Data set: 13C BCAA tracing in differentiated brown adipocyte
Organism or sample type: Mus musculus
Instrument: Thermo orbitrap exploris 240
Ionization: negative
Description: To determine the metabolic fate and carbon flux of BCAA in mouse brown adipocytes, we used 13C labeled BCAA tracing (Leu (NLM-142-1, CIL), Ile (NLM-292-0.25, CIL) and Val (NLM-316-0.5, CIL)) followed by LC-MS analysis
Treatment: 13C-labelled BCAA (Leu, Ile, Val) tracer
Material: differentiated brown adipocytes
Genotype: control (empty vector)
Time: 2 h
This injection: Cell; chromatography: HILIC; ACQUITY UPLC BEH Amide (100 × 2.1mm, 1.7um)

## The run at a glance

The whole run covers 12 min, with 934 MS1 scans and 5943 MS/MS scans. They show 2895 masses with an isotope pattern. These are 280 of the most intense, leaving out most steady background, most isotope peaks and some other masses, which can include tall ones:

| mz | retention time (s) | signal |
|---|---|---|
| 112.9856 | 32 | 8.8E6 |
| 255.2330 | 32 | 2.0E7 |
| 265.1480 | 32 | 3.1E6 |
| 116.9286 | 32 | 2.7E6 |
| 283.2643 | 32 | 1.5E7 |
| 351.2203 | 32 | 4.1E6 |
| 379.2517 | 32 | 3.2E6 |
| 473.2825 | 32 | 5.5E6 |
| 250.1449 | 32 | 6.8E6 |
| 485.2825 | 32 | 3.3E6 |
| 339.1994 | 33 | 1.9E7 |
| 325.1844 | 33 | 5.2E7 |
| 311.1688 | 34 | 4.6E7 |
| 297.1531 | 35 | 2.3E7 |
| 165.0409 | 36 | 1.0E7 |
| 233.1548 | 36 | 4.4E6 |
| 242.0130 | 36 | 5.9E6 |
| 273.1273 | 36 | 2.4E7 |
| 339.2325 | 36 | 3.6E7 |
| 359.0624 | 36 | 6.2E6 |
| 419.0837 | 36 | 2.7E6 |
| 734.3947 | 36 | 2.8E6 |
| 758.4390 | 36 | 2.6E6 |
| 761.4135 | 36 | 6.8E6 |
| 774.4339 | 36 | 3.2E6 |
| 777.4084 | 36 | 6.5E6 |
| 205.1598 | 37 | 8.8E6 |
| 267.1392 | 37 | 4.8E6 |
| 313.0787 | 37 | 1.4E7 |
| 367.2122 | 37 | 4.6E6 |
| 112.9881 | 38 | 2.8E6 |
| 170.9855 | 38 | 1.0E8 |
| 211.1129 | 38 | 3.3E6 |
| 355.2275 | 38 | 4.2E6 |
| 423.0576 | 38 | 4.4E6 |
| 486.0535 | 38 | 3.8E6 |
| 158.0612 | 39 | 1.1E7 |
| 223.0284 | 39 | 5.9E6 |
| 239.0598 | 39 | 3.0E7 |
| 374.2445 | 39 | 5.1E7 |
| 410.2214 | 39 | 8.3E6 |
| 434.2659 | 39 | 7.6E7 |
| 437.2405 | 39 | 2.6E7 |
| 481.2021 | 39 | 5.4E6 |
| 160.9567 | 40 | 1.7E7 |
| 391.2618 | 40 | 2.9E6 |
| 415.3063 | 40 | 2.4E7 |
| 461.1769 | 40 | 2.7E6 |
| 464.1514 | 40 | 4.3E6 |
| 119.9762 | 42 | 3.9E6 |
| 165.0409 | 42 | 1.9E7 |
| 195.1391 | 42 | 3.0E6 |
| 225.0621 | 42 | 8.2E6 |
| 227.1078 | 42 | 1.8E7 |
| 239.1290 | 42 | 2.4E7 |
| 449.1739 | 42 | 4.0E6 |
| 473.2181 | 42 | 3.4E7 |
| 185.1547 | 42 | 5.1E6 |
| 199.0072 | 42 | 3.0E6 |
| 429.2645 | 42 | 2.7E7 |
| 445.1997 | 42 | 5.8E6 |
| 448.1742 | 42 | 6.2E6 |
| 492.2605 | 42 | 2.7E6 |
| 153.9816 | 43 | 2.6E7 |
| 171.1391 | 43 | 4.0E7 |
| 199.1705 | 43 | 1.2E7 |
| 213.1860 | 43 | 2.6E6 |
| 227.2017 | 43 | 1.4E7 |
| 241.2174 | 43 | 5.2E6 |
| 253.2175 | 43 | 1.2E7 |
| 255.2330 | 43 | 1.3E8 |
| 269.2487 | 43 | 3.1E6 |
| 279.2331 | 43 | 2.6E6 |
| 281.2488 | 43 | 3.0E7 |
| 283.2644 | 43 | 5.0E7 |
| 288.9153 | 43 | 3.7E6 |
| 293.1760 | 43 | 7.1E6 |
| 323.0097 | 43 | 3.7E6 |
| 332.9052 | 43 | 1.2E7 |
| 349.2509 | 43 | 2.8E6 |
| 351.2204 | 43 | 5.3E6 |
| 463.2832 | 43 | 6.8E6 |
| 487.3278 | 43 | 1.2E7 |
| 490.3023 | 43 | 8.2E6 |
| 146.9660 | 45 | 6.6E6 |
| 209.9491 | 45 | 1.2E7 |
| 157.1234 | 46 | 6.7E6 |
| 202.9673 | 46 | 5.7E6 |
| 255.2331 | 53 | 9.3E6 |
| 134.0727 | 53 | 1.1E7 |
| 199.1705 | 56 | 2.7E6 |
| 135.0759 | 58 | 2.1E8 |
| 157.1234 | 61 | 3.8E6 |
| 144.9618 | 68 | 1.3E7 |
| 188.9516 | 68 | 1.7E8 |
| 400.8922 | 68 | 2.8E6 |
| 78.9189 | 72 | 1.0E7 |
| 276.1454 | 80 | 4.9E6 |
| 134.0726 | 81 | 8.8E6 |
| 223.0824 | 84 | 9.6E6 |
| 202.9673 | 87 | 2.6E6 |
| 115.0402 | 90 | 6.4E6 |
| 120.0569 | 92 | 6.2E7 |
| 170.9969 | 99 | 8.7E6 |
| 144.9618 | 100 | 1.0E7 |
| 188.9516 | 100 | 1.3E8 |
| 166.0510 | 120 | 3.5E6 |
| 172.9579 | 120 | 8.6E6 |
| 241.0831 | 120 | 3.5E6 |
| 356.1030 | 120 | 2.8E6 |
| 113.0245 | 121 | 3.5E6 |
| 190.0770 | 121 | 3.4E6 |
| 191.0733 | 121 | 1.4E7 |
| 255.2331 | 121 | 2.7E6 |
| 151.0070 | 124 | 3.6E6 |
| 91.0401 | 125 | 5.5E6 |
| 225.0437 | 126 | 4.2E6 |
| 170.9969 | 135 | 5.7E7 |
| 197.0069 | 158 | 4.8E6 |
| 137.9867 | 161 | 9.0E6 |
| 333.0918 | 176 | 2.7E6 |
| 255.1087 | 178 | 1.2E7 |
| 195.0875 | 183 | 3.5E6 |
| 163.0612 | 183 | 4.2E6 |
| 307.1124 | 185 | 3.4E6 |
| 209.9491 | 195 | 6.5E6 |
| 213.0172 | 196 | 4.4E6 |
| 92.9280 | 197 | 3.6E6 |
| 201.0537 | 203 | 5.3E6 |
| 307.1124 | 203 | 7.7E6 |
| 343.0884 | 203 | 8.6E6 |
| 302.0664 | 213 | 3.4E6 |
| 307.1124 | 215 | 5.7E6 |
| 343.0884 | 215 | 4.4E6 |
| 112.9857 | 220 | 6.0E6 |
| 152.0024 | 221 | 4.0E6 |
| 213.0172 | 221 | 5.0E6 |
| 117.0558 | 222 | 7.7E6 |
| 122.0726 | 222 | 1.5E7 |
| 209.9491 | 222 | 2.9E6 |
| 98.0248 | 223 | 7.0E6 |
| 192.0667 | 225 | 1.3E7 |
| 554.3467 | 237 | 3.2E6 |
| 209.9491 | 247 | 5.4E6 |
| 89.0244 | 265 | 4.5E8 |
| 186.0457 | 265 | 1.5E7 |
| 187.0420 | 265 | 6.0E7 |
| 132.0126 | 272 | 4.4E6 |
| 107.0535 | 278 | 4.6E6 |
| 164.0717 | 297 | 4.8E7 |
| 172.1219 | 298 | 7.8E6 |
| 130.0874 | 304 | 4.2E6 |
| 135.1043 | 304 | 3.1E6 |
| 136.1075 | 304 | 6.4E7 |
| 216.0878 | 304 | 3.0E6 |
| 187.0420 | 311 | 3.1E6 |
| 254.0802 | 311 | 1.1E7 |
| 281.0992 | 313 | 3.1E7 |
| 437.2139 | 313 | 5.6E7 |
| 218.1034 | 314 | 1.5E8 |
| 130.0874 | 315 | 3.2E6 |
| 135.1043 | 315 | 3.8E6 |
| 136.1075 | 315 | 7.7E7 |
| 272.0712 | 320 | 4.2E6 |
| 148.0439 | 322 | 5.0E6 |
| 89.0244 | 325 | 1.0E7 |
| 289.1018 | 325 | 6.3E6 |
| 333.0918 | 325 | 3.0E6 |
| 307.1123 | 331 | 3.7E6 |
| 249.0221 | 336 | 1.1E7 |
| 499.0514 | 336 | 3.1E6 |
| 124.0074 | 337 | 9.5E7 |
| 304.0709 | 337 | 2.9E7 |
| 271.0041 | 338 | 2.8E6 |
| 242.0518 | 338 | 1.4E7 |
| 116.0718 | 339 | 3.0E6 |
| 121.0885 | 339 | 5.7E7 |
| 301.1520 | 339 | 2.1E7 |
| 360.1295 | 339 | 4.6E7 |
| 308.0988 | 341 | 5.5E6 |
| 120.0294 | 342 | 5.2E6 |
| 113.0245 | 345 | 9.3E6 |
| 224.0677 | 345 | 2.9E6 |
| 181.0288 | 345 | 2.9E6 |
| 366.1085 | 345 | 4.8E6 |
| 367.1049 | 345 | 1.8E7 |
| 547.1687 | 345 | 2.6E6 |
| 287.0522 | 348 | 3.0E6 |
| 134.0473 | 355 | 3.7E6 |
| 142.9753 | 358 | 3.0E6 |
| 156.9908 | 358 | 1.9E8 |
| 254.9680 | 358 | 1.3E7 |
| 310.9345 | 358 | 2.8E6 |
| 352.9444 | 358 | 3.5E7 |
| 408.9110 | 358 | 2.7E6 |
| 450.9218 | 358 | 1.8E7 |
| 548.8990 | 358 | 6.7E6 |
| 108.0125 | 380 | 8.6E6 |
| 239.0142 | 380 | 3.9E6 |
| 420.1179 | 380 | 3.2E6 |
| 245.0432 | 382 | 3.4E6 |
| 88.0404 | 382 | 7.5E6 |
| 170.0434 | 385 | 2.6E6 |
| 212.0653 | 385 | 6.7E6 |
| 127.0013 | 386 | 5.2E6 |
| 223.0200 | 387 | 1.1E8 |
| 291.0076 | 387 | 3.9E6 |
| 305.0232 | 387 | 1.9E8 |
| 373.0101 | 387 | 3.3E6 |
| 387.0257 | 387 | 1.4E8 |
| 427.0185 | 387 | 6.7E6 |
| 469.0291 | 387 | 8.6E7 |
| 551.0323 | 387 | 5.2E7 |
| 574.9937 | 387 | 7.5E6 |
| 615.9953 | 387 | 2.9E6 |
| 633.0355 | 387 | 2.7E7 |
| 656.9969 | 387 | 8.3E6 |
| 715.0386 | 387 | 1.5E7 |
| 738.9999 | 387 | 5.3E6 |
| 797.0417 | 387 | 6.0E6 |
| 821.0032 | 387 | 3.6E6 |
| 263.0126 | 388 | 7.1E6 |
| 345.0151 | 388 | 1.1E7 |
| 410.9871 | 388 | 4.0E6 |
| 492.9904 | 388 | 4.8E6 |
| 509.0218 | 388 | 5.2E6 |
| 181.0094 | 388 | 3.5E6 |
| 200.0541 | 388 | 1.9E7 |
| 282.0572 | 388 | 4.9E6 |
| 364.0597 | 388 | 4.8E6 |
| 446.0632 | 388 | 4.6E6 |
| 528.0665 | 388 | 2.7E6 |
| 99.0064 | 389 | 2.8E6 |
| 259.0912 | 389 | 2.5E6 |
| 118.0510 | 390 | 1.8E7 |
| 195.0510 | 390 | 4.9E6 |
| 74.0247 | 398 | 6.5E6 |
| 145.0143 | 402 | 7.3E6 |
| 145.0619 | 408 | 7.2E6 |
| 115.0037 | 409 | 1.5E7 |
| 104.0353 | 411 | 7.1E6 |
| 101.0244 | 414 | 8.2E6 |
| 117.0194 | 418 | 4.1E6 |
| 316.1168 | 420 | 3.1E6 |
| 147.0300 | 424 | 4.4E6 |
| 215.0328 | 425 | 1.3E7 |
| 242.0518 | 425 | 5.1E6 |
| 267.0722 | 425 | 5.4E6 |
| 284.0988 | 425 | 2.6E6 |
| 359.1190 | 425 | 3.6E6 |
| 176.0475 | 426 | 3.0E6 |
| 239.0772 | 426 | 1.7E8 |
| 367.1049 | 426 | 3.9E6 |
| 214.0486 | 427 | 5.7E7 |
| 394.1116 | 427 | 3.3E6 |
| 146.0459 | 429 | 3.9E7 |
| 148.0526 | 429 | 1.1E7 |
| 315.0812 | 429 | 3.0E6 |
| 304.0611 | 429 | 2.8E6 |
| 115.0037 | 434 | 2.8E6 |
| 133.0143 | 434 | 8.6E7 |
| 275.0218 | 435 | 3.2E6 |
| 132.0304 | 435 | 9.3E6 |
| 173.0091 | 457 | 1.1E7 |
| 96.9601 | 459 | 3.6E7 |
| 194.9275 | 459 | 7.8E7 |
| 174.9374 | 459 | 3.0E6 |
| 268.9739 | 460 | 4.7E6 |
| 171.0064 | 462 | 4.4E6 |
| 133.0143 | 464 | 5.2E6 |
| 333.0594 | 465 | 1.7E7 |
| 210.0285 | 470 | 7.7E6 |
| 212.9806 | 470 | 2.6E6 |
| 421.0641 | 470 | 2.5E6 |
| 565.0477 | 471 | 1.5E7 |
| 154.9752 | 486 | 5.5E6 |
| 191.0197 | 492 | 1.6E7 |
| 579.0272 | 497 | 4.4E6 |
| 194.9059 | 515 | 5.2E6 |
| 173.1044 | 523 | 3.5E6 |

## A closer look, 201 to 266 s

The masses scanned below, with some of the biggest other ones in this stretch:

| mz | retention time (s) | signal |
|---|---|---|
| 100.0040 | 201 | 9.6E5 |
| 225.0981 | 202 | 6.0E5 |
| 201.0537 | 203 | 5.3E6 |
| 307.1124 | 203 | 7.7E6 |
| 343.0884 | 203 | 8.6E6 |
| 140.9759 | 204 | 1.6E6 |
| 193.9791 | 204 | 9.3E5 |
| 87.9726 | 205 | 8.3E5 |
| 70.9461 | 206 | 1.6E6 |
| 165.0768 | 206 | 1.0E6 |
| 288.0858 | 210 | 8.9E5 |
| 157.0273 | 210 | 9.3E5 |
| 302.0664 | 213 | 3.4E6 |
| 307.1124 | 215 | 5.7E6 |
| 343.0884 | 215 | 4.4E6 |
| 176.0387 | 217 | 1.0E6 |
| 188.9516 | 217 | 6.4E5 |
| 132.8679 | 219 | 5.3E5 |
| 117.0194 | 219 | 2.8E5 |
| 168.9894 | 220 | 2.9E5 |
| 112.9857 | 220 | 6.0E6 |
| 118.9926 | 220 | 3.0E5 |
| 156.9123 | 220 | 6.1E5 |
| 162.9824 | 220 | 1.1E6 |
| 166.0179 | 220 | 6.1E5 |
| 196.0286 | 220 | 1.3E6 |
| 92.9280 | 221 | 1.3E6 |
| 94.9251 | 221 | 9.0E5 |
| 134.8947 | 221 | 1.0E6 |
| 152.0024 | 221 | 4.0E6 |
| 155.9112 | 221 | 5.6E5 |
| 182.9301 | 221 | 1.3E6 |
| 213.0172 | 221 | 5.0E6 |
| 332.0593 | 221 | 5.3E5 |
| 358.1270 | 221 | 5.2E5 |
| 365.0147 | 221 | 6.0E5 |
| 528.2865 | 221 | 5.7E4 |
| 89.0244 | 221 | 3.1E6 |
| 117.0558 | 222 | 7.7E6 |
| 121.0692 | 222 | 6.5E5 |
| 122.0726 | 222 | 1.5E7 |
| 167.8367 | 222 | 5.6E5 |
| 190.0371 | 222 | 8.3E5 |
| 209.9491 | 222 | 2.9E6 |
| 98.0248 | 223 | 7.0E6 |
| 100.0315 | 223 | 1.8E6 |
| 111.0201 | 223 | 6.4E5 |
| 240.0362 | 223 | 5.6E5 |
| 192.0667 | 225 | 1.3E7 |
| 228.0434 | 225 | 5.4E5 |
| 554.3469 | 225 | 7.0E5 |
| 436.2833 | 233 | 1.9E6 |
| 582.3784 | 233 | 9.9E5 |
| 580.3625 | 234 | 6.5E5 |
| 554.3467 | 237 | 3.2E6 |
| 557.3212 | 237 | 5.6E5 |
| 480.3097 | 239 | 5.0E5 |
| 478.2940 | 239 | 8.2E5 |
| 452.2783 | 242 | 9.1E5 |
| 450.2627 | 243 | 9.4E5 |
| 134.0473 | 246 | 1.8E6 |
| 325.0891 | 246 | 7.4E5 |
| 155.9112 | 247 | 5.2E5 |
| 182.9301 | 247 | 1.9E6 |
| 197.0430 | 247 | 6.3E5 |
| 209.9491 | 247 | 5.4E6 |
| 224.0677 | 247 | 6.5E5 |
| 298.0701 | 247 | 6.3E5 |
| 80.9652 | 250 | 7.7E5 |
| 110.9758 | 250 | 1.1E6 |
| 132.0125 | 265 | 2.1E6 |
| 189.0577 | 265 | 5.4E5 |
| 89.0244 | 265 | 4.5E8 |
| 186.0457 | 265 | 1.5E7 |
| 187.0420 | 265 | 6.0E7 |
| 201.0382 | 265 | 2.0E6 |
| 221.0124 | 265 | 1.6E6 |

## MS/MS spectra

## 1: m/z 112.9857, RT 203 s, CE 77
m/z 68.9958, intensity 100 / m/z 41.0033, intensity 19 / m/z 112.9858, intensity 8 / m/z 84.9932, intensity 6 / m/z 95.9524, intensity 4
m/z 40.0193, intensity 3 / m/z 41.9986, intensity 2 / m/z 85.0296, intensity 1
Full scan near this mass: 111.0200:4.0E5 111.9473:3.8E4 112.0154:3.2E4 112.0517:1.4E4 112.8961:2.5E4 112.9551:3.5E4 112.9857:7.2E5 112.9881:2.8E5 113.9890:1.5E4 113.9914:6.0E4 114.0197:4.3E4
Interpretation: [M-H]- of C2HF3O2, probably Trifluoroacetic acid, O=C(O)C(F)(F)F. Class: Carboxylic acids and derivatives.
Annotated peaks: 68.9958: CF3- loss of CO2; 112.9858: C2F3O2- precursor
Possible structures for C2HF3O2 [M-H]- (probability): Trifluoroacetic acid, O=C(O)C(F)(F)F, p=0.81; not listed, p=0.19

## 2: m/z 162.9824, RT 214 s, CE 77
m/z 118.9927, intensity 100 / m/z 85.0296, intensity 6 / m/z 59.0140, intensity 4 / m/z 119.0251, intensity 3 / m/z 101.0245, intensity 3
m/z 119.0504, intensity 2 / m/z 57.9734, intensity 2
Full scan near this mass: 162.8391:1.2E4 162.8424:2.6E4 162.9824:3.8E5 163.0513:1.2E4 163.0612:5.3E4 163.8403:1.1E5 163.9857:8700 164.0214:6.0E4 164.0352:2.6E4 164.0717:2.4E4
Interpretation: Best structure, with high confidence: PFPrA, O=C(O)C(F)(F)C(F)(F)F (C3HF5O2, [M-H]-). Class: Alkyl halides.
Annotated peaks: 118.9927: C2F5- loss of CO2
Possible structures for C3HF5O2 [M-H]- (probability): PFPrA, O=C(O)C(F)(F)C(F)(F)F, p=0.93; not listed, p=0.07

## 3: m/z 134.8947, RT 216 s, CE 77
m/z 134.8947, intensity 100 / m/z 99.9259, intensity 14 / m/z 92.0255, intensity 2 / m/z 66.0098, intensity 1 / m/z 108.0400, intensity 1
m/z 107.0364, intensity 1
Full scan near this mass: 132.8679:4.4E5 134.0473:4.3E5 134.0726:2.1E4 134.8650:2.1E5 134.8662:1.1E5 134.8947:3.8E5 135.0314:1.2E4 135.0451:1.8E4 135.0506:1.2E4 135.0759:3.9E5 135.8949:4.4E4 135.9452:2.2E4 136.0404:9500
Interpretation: Unassigned. The spectrum may be mixed.

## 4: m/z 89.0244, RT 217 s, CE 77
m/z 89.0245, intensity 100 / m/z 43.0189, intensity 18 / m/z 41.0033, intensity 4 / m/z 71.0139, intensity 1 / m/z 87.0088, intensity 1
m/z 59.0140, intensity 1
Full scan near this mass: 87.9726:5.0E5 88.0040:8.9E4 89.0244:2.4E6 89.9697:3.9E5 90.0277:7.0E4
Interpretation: Ion formula C3H5O3-; adduct and structure open.
Annotated peaks: 41.0033: C2HO- loss of CH4O2; 43.0189: C2H3O- loss of CH2O2; 71.0139: C3H3O2- loss of H2O; 89.0245: C3H5O3- precursor

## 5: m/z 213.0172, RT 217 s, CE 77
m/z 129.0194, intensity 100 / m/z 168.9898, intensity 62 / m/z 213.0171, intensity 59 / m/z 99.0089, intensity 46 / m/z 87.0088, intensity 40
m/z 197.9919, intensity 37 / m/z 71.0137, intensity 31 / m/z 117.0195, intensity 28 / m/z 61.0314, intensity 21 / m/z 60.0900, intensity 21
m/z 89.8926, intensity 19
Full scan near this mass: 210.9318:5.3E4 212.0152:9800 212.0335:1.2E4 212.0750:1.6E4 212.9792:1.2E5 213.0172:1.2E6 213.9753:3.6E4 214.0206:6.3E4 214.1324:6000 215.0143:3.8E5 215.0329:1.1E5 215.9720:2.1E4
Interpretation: Ion formula C6H10ClO6-; adduct and structure open.
Annotated peaks: 71.0137: C3H3O2-; 87.0088: C3H3O3-; 99.0089: C4H3O3-; 117.0195: C4H5O4- loss of C2H5ClO2; 129.0194: C5H5O4-; 213.0171: C6H10ClO6- precursor
Possible structures (probability): 2-chloro-2,3,4,5,6-pentahydroxyhexanal, O=CC(O)(Cl)C(O)C(O)C(O)CO as [M-H]-, p=0.08; Glucosone, O=CC(=O)C(O)C(O)C(O)CO as [M+Cl]-, p=0.05; 4-chloro-6-(hydroxymethyl)oxane-2,3,4,5-tetrol, OCC1OC(O)C(O)C(O)(Cl)C1O as [M-H]-, p=0.05; 5-chloro-6-(hydroxymethyl)oxane-2,3,4,5-tetrol, OCC1OC(O)C(O)C(O)C1(O)Cl as [M-H]-, p=0.05; not listed, p=0.77

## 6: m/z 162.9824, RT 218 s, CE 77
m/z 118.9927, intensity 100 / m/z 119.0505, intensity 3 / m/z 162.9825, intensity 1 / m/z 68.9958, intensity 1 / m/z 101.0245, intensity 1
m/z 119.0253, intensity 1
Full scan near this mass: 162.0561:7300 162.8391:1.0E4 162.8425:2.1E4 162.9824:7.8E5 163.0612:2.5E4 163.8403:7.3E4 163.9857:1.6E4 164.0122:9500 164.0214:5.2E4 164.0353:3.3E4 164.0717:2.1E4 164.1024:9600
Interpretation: [M-H]- of C3HF5O2; a weak lead is PFPrA, O=C(O)C(F)(F)C(F)(F)F or something close to it. Class: Alkyl halides.
Annotated peaks: 118.9927: C2F5- loss of CO2; 162.9825: C3F5O2- precursor
Possible structures for C3HF5O2 [M-H]- (probability): PFPrA, O=C(O)C(F)(F)C(F)(F)F, p=0.48; not listed, p=0.52

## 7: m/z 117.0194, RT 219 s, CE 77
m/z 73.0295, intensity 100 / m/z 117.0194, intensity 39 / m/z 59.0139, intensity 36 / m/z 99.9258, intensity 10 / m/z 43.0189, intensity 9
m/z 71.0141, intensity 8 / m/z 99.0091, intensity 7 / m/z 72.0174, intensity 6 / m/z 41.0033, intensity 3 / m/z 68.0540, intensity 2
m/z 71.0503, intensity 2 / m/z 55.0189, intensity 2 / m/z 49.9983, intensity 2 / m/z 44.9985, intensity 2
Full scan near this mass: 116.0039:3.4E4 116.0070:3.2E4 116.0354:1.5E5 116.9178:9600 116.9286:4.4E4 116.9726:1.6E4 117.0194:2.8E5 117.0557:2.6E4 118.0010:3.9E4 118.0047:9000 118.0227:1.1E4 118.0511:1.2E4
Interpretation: Ion formula C4H5O4-; adduct and structure open.
Annotated peaks: 43.0189: C2H3O- loss of C2H2O3; 59.0139: C2H3O2- loss of C2H2O2; 71.0141: C3H3O2- loss of CH2O2; 73.0295: C3H5O2- loss of CO2; 99.0091: C4H3O3- loss of H2O; 117.0194: C4H5O4- precursor

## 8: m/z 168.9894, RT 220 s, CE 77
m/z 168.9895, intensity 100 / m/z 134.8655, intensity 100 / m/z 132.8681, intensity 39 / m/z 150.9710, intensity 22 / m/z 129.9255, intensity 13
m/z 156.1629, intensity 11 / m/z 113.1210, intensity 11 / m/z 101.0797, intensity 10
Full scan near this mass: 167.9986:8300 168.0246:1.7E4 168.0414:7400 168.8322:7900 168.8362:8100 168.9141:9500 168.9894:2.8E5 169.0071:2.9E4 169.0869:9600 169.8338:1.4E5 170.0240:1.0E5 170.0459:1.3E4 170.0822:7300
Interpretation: Likely inorganic or metal-containing ion.

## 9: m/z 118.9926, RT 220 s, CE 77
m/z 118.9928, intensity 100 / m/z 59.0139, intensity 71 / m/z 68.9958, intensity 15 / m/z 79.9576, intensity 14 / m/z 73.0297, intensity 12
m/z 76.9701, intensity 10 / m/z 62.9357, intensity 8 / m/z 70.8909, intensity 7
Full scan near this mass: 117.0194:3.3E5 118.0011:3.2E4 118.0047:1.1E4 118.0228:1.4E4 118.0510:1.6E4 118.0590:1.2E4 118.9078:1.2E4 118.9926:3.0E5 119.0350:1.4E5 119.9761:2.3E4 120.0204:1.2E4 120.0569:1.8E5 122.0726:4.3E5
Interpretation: Comes out with scan 2, which has this ion among its fragments, so it may be a piece broken off in the ion source. Going by this scan only: By mass alone: 59.0139 C2H3O2-.

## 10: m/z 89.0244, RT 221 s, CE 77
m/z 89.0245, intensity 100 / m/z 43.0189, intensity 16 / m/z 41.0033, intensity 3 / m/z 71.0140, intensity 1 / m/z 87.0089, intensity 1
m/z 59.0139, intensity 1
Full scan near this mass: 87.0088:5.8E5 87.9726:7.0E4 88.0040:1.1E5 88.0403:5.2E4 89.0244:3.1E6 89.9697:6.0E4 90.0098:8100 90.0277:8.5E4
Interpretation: Ion formula C3H5O3-; adduct and structure open.
Annotated peaks: 41.0033: C2HO- loss of CH4O2; 43.0189: C2H3O- loss of CH2O2; 71.0140: C3H3O2- loss of H2O; 89.0245: C3H5O3- precursor

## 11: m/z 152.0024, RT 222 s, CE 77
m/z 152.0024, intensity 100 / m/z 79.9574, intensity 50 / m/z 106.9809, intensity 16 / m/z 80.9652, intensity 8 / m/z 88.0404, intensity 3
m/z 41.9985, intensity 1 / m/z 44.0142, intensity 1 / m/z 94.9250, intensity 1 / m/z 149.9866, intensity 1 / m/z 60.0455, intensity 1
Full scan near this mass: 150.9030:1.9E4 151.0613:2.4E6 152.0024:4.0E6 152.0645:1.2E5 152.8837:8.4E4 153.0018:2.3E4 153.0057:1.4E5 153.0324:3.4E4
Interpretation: Ion formula C3H6NO4S-; adduct and structure open. Class: Organic sulfonic acids and derivatives.
Annotated peaks: 80.9652: HO3S- loss of C3H5NO; 88.0404: C3H6NO2- loss of O2S; 106.9809: C2H3O3S- loss of CH3NO; 152.0024: C3H6NO4S- precursor

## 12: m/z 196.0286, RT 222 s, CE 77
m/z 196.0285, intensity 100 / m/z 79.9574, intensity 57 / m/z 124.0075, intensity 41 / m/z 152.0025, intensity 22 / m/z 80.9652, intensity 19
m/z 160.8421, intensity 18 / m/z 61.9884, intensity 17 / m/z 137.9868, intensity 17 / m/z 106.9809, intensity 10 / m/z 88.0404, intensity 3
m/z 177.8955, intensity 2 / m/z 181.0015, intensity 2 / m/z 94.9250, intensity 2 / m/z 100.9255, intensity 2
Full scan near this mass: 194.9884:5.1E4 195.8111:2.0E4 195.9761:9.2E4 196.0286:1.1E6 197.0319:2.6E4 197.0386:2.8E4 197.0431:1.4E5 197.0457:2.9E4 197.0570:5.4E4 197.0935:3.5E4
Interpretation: Ion formula C5H10NO5S-; adduct and structure open. Class: Organic sulfonic acids and derivatives.
Annotated peaks: 80.9652: HO3S-; 88.0404: C3H6NO2-; 106.9809: C2H3O3S- loss of C3H7NO2; 124.0075: C2H6NO3S- loss of C3H4O2; 137.9868: C2H4NO4S- loss of C3H6O; 152.0025: C3H6NO4S- loss of C2H4O; 196.0285: C5H10NO5S- precursor

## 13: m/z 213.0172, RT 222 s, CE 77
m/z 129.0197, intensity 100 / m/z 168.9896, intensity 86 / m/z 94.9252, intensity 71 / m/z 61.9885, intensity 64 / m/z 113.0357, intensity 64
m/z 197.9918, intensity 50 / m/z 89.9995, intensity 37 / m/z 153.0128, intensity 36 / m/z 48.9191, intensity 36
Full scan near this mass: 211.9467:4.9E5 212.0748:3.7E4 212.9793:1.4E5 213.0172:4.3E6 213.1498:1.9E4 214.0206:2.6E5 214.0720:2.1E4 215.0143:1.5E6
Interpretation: Ion formula C6H10ClO6-; adduct and structure open. A better scan would help confirm this. Much of the strong signal is not assigned to this ion.

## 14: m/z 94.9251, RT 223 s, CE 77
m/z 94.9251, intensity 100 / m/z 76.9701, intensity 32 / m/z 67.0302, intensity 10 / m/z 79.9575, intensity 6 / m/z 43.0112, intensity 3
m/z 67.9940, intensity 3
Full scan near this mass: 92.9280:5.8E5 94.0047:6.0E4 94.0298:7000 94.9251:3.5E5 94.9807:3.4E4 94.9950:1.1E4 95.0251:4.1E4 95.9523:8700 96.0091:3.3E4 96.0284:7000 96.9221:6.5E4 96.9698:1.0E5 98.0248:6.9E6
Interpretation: Likely inorganic or metal-containing ion.

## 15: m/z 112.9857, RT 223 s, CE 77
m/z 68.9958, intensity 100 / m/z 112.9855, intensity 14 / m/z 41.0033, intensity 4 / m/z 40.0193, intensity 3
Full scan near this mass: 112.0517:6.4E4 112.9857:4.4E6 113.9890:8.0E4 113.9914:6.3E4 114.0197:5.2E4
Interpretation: [M-H]- of C2HF3O2, probably Trifluoroacetic acid, O=C(O)C(F)(F)F. Class: Carboxylic acids and derivatives.
Annotated peaks: 68.9958: CF3- loss of CO2; 112.9855: C2F3O2- precursor
Possible structures for C2HF3O2 [M-H]- (probability): Trifluoroacetic acid, O=C(O)C(F)(F)F, p=0.82; not listed, p=0.18

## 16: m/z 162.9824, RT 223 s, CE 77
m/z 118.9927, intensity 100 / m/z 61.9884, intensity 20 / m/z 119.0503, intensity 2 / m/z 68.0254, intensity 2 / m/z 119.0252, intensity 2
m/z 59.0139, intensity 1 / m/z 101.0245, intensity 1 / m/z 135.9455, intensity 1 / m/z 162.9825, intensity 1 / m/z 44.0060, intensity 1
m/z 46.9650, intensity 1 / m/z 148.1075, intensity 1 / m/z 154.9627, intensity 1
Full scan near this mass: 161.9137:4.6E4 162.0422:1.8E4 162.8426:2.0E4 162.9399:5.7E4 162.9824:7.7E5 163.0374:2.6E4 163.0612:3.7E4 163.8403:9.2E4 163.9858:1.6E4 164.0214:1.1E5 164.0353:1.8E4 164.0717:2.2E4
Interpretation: Tentative composition C3F5O2-.
Annotated peaks: 118.9927: C2F5- loss of CO2; 162.9825: C3F5O2- precursor

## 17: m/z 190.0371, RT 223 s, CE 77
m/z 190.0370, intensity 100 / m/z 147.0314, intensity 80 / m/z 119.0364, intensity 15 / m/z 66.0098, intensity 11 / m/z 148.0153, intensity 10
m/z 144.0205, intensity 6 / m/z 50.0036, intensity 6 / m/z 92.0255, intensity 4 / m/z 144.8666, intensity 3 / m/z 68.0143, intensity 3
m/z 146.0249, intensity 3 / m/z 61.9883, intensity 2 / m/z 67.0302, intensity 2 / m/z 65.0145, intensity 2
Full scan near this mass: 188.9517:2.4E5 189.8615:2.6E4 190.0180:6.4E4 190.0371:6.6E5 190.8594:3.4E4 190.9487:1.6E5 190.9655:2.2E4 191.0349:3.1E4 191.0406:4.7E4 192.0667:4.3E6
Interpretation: Ion C7H4N5O2-, likely [M-H]- of C7H5N5O2; structure open. Class: Pteridines and derivatives.
Annotated peaks: 50.0036: C3N-; 92.0255: C4H2N3- loss of C3H2N2O2; 119.0364: C5H3N4- loss of C2HNO2; 190.0370: C7H4N5O2- precursor
Possible structures for C7H5N5O2 [M-H]- (probability): 2-amino-4-oxo-1H-pteridine-6-carbaldehyde, Nc1nc(=O)c2nc(C=O)cnc2[nH]1, p=0.35; 7-amino-8H-pyrazino[2,3-e][1,3]diazepine-5,9-dione, Nc1nc(=O)c2nccnc2c(=O)[nH]1, p=0.09; ADG, NC(=O)C1=C2C(=O)N=C(N)N=C2N=C1, p=0.04; 2-amino-7-methylpteridine-4,6-dione, CC1=NC2=NC(N)=NC(=O)C2=NC1=O, p=0.04; not listed, p=0.48

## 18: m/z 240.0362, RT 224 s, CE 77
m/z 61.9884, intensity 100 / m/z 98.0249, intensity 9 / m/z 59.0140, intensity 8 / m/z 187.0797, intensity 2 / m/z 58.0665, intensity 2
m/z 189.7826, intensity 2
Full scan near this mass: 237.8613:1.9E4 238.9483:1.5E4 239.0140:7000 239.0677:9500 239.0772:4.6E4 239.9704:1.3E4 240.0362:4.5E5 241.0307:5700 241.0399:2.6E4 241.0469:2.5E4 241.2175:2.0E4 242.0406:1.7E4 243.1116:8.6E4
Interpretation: Tentative composition C6H10NO9-.
Annotated peaks: 59.0140: C2H3O2-; 98.0249: C4H4NO2-

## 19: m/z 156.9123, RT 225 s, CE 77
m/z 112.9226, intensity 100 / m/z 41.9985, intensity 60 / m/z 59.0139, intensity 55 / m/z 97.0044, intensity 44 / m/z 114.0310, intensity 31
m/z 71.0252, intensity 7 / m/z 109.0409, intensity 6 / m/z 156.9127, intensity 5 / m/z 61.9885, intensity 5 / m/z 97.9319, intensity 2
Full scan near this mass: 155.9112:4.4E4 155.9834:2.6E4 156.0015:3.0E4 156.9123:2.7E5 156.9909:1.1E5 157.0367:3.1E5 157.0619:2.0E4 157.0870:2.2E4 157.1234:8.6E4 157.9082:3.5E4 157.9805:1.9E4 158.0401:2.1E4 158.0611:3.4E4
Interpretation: Precursor loses CO2 to 112.9226. The spectrum may be mixed.

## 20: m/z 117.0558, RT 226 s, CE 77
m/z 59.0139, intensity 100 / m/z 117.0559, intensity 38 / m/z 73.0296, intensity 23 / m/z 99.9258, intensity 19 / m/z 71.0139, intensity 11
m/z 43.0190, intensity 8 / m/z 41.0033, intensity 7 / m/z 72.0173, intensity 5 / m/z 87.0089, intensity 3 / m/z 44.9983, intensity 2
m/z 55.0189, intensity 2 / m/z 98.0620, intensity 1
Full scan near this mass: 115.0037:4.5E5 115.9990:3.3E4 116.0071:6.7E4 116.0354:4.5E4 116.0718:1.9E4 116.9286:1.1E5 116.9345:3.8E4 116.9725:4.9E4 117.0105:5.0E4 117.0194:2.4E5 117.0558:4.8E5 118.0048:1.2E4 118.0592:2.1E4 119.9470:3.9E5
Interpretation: [M-H]- of C5H10O3; best candidate, uncertain: 3-hydroxyisovaleric acid, CC(C)(O)CC(=O)O. The spectrum may be mixed.
Annotated peaks: 41.0033: C2HO- loss of C3H8O2; 43.0190: C2H3O- loss of C3H6O2; 59.0139: C2H3O2- loss of C3H6O; 71.0139: C3H3O2- loss of C2H6O; 73.0296: C3H5O2- loss of C2H4O; 117.0559: C5H9O3- precursor
Possible structures for C5H10O3 [M-H]- (probability): 3-hydroxyisovaleric acid, CC(C)(O)CC(=O)O, p=0.67; 3-hydroxypentanoic acid, CCC(O)CC(=O)O, p=0.05; not listed, p=0.28

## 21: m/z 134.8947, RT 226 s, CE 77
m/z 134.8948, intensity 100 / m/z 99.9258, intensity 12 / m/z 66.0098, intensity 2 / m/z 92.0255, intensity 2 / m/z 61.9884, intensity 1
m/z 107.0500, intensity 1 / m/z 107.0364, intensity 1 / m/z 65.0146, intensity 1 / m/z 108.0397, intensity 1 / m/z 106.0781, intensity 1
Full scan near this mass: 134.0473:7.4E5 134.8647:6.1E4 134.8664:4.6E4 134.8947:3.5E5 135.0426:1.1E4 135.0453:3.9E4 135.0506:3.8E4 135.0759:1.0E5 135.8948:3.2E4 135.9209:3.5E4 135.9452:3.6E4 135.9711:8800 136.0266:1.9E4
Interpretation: Not annotated.

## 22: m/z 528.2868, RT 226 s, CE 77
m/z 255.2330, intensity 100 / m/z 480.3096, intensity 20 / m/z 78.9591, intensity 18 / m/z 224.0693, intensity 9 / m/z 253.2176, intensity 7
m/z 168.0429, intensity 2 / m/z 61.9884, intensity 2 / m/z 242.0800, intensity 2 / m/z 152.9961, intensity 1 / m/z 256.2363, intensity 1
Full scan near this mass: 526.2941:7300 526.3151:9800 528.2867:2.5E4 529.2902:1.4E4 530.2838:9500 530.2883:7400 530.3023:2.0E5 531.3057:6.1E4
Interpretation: Tentative formulas, best first: C23H48NO8P2-, score 0.35.

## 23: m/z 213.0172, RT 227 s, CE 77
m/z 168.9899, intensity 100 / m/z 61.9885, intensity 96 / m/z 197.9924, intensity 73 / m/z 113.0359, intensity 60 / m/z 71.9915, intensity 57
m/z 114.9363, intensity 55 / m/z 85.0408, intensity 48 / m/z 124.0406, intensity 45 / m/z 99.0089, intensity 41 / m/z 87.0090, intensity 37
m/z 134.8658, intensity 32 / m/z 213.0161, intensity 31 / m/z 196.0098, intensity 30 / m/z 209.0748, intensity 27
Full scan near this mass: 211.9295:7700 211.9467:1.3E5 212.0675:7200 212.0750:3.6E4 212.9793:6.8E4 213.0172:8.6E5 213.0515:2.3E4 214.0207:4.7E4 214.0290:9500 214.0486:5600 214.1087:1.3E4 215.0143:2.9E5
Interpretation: Ion formula C6H10ClO6-; adduct and structure open. A better scan would help confirm this. Much of the strong signal is not assigned to this ion.

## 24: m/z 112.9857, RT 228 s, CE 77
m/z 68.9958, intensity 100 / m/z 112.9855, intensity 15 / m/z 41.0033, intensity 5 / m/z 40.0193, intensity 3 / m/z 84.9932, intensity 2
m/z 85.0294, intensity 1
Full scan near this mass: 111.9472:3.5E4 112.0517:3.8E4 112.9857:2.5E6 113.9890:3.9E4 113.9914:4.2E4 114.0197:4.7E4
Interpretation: [M-H]- of C2HF3O2, probably Trifluoroacetic acid, O=C(O)C(F)(F)F. Class: Carboxylic acids and derivatives. A better scan would help confirm this.
Annotated peaks: 68.9958: CF3- loss of CO2; 112.9855: C2F3O2- precursor
Possible structures for C2HF3O2 [M-H]- (probability): Trifluoroacetic acid, O=C(O)C(F)(F)F, p=0.78; not listed, p=0.22

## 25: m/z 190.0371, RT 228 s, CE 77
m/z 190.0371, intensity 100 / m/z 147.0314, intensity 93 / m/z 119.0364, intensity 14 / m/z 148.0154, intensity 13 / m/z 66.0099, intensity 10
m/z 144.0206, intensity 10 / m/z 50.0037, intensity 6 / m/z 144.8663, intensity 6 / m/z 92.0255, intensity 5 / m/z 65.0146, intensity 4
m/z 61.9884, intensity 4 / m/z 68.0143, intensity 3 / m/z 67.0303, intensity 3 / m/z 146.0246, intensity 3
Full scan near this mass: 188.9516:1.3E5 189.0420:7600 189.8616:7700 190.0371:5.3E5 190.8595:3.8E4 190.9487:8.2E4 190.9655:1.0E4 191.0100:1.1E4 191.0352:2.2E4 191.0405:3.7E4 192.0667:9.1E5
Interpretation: Ion C7H4N5O2-, likely [M-H]- of C7H5N5O2; structure open. Class: Pteridines and derivatives.
Annotated peaks: 50.0037: C3N-; 65.0146: C3HN2-; 92.0255: C4H2N3- loss of C3H2N2O2; 119.0364: C5H3N4- loss of C2HNO2; 190.0371: C7H4N5O2- precursor
Possible structures for C7H5N5O2 [M-H]- (probability): 2-amino-4-oxo-1H-pteridine-6-carbaldehyde, Nc1nc(=O)c2nc(C=O)cnc2[nH]1, p=0.35; 7-amino-8H-pyrazino[2,3-e][1,3]diazepine-5,9-dione, Nc1nc(=O)c2nccnc2c(=O)[nH]1, p=0.09; ADG, NC(=O)C1=C2C(=O)N=C(N)N=C2N=C1, p=0.04; 2-amino-7-methylpteridine-4,6-dione, CC1=NC2=NC(N)=NC(=O)C2=NC1=O, p=0.04; not listed, p=0.48

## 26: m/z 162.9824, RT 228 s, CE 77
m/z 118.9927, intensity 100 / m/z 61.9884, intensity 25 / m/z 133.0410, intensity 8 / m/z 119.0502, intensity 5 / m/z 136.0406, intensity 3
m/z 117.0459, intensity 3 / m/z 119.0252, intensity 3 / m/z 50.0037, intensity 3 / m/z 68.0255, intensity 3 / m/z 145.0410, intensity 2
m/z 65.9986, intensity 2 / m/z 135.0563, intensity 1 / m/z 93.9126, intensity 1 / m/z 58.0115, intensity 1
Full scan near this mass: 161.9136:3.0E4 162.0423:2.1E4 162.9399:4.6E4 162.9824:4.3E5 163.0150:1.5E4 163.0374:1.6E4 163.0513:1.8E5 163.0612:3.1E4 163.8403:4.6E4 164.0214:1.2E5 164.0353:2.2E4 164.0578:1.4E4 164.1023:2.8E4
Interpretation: Tentative composition C3F5O2-.
Annotated peaks: 118.9927: C2F5- loss of CO2

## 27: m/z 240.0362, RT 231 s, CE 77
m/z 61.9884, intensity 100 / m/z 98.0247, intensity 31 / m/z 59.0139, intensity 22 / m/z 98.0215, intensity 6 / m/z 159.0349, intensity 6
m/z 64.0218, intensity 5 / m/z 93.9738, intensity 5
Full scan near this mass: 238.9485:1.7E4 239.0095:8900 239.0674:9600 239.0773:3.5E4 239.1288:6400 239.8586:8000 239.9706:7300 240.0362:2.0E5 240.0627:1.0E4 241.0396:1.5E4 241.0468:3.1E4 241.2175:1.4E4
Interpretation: Tentative composition C6H10NO9-.
Annotated peaks: 59.0139: C2H3O2-; 98.0247: C4H4NO2-

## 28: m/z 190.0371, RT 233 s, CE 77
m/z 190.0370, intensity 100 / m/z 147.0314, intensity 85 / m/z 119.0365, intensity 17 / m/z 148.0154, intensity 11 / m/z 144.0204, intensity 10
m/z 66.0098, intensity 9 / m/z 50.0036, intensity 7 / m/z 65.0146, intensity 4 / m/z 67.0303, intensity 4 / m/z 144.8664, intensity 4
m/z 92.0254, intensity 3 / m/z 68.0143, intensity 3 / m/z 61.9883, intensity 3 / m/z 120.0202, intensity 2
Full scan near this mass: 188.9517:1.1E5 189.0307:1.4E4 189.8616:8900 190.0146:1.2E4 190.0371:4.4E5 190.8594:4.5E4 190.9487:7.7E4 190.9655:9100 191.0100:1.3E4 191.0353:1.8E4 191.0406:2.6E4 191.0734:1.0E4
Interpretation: Ion C7H4N5O2-, likely [M-H]- of C7H5N5O2; structure open. Class: Pteridines and derivatives.
Annotated peaks: 50.0036: C3N-; 65.0146: C3HN2-; 68.0143: C3H2NO-; 92.0254: C4H2N3- loss of C3H2N2O2; 119.0365: C5H3N4- loss of C2HNO2; 190.0370: C7H4N5O2- precursor
Possible structures for C7H5N5O2 [M-H]- (probability): 2-amino-4-oxo-1H-pteridine-6-carbaldehyde, Nc1nc(=O)c2nc(C=O)cnc2[nH]1, p=0.35; 7-amino-8H-pyrazino[2,3-e][1,3]diazepine-5,9-dione, Nc1nc(=O)c2nccnc2c(=O)[nH]1, p=0.09; ADG, NC(=O)C1=C2C(=O)N=C(N)N=C2N=C1, p=0.04; 2-amino-7-methylpteridine-4,6-dione, CC1=NC2=NC(N)=NC(=O)C2=NC1=O, p=0.04; not listed, p=0.48

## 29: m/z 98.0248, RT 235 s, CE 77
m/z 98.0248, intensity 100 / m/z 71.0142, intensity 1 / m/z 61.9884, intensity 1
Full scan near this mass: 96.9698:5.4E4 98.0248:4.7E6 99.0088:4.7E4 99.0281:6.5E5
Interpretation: Ion formula C4H4NO2-; adduct and structure open.
Annotated peaks: 71.0142: C3H3O2- loss of HCN; 98.0248: C4H4NO2- precursor

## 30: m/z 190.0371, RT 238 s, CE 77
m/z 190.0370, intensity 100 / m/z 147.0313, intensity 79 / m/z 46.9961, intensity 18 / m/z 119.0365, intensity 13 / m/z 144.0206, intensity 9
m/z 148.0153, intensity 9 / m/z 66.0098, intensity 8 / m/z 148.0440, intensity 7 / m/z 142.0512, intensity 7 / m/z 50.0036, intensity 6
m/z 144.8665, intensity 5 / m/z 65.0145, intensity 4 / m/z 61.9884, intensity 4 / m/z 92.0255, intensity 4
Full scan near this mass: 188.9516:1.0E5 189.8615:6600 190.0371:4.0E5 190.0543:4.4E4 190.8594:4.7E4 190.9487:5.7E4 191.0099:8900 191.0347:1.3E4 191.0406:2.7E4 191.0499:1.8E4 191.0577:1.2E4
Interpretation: Ion C7H4N5O2-, likely [M-H]- of C7H5N5O2; structure open. Class: Pteridines and derivatives.
Annotated peaks: 50.0036: C3N-; 65.0145: C3HN2-; 92.0255: C4H2N3- loss of C3H2N2O2; 119.0365: C5H3N4- loss of C2HNO2; 190.0370: C7H4N5O2- precursor
Possible structures for C7H5N5O2 [M-H]- (probability): 2-amino-4-oxo-1H-pteridine-6-carbaldehyde, Nc1nc(=O)c2nc(C=O)cnc2[nH]1, p=0.35; 7-amino-8H-pyrazino[2,3-e][1,3]diazepine-5,9-dione, Nc1nc(=O)c2nccnc2c(=O)[nH]1, p=0.09; ADG, NC(=O)C1=C2C(=O)N=C(N)N=C2N=C1, p=0.04; 2-amino-7-methylpteridine-4,6-dione, CC1=NC2=NC(N)=NC(=O)C2=NC1=O, p=0.04; not listed, p=0.48

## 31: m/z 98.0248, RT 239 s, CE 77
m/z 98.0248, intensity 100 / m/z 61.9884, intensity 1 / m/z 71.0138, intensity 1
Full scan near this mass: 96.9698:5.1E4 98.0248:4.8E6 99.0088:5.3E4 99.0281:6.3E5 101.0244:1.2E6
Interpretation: Tentative composition C4H4NO2-.

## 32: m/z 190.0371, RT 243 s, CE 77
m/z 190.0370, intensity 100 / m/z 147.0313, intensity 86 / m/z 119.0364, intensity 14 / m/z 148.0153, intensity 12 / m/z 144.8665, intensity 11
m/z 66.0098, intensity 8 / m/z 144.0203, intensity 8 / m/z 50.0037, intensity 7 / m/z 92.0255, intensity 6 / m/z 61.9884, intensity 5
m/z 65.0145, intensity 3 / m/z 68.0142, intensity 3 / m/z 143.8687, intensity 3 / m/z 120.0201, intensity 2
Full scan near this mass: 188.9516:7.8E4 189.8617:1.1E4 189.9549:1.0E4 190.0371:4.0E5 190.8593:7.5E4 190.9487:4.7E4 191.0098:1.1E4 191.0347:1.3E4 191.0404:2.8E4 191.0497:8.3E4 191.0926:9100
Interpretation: Ion C7H4N5O2-, likely [M-H]- of C7H5N5O2; structure open. Class: Pteridines and derivatives.
Annotated peaks: 50.0037: C3N-; 92.0255: C4H2N3- loss of C3H2N2O2; 119.0364: C5H3N4- loss of C2HNO2; 190.0370: C7H4N5O2- precursor
Possible structures for C7H5N5O2 [M-H]- (probability): 2-amino-4-oxo-1H-pteridine-6-carbaldehyde, Nc1nc(=O)c2nc(C=O)cnc2[nH]1, p=0.35; 7-amino-8H-pyrazino[2,3-e][1,3]diazepine-5,9-dione, Nc1nc(=O)c2nccnc2c(=O)[nH]1, p=0.09; ADG, NC(=O)C1=C2C(=O)N=C(N)N=C2N=C1, p=0.04; 2-amino-7-methylpteridine-4,6-dione, CC1=NC2=NC(N)=NC(=O)C2=NC1=O, p=0.04; not listed, p=0.48

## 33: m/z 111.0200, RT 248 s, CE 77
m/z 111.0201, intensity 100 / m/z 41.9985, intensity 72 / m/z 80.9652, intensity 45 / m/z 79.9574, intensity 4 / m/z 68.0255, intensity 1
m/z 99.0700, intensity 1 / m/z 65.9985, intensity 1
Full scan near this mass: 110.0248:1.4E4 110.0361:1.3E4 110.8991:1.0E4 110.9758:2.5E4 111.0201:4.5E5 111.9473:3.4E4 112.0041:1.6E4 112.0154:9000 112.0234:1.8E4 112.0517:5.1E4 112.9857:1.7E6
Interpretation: Ion C4H3N2O2-, likely [M-H]- of C4H4N2O2; structure open.
Annotated peaks: 41.9985: CNO- loss of C3H3NO; 111.0201: C4H3N2O2- precursor
Possible structures for C4H4N2O2 [M-H]- (probability): Uracil, O=c1cc[nH]c(=O)[nH]1, p=0.31; not listed, p=0.69

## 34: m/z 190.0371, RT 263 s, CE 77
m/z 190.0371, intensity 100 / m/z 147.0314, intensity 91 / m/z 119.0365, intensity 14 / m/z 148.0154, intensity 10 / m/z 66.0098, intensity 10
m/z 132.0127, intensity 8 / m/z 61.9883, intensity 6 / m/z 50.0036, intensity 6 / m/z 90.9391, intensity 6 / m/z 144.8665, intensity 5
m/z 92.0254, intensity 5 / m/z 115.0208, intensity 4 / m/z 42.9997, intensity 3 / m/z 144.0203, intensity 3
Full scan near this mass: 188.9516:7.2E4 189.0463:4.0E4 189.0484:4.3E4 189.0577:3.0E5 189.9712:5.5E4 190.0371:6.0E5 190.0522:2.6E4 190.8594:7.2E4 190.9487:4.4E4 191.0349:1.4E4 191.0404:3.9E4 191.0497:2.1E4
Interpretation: Ion C7H4N5O2-, likely [M-H]- of C7H5N5O2; structure open. Class: Pteridines and derivatives.
Annotated peaks: 50.0036: C3N-; 92.0254: C4H2N3- loss of C3H2N2O2; 119.0365: C5H3N4- loss of C2HNO2; 190.0371: C7H4N5O2- precursor
Possible structures for C7H5N5O2 [M-H]- (probability): 2-amino-4-oxo-1H-pteridine-6-carbaldehyde, Nc1nc(=O)c2nc(C=O)cnc2[nH]1, p=0.35; 7-amino-8H-pyrazino[2,3-e][1,3]diazepine-5,9-dione, Nc1nc(=O)c2nccnc2c(=O)[nH]1, p=0.09; ADG, NC(=O)C1=C2C(=O)N=C(N)N=C2N=C1, p=0.04; 2-amino-7-methylpteridine-4,6-dione, CC1=NC2=NC(N)=NC(=O)C2=NC1=O, p=0.04; not listed, p=0.48

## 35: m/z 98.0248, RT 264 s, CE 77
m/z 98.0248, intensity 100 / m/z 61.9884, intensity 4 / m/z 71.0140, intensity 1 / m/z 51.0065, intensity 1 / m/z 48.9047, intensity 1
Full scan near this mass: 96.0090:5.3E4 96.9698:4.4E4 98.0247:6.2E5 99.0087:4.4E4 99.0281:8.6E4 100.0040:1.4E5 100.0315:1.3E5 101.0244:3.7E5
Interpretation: Ion formula C4H4NO2-; adduct and structure open.

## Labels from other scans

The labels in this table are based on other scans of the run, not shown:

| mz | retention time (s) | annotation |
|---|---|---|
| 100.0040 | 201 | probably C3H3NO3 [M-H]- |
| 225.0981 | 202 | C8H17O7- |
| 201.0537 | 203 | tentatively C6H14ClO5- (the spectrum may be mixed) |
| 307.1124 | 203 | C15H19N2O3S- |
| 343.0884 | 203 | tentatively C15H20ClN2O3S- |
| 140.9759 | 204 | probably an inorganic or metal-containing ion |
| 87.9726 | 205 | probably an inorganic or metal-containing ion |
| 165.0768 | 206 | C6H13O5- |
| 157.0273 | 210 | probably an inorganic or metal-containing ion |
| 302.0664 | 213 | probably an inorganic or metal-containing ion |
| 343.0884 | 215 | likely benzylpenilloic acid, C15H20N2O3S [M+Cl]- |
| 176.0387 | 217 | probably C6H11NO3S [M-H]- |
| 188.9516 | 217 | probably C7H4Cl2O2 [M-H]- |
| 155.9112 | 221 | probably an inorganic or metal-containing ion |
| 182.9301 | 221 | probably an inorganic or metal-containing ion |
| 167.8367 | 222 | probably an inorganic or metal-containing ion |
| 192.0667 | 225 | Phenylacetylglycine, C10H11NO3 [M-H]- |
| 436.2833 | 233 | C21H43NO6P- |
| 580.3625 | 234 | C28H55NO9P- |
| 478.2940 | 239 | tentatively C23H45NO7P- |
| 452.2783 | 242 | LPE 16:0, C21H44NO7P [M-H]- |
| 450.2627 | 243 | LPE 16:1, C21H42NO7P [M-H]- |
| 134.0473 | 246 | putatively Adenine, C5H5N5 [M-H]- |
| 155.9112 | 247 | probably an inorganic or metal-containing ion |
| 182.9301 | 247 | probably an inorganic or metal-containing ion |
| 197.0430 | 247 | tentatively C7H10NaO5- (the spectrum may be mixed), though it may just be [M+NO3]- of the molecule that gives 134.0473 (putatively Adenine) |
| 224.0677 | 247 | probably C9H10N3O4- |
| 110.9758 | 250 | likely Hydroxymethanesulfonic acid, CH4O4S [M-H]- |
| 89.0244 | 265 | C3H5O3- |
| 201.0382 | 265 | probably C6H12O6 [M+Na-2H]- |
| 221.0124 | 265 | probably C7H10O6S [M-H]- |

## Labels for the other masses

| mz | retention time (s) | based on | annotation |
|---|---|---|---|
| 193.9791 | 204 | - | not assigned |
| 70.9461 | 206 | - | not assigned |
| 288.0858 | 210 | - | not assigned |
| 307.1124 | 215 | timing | probably [M-H]- of the molecule that gives 343.0884 (likely benzylpenilloic acid) |
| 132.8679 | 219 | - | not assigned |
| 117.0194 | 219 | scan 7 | C4H5O4- |
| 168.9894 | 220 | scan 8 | probably an inorganic or metal-containing ion |
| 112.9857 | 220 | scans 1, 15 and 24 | likely Trifluoroacetic acid, C2HF3O2 [M-H]-, usually a lab contaminant |
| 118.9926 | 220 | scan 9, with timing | probably an in-source fragment of the molecule that gives 162.9824 (PFPrA) |
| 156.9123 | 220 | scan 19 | not assigned |
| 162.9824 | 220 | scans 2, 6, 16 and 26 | PFPrA, C3HF5O2 [M-H]- |
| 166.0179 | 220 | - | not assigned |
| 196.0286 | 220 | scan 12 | C5H10NO5S- |
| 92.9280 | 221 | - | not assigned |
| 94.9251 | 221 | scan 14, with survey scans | probably an isotope peak of 92.9280 |
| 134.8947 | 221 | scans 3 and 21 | not assigned |
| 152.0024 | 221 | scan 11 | C3H6NO4S- |
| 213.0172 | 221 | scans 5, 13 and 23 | C6H10ClO6- |
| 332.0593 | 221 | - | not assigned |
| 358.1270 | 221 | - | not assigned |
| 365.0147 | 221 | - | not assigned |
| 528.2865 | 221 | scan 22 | not assigned |
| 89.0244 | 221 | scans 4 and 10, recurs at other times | C3H5O3- (perhaps background, or a peak's tail) |
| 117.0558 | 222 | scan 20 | tentatively 3-hydroxyisovaleric acid, C5H10O3 [M-H]- (the spectrum may be mixed) |
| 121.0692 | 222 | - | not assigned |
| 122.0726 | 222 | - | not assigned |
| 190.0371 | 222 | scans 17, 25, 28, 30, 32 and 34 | probably C7H5N5O2 [M-H]- |
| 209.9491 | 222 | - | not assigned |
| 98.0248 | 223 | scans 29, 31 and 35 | C4H4NO2- |
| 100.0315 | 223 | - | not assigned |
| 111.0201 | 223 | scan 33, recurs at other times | probably C4H4N2O2 [M-H]- (perhaps background, or a peak's tail) |
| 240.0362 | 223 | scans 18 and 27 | tentatively C6H10NO9- |
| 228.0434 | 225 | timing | probably [M+Cl]- of the molecule that gives 192.0667 (Phenylacetylglycine) |
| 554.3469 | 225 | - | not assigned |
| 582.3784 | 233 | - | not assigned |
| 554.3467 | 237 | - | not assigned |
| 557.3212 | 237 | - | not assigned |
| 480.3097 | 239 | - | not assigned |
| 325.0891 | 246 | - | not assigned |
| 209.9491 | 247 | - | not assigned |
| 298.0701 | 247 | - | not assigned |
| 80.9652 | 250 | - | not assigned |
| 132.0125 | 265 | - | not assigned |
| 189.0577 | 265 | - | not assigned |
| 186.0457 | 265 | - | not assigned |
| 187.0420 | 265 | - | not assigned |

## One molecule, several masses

- At 215 s, 2 masses probably come from one molecule, likely benzylpenilloic acid (C15H20N2O3S): 343.0884 [M+Cl]- and 307.1124 [M-H]-.
- At 220 s, 2 masses probably come from one molecule, PFPrA (C3HF5O2): 162.9824 [M-H]- and 118.9926 fragment.
- At 225 s, 2 masses probably come from one molecule, Phenylacetylglycine (C10H11NO3): 192.0667 [M-H]- and 228.0434 [M+Cl]-.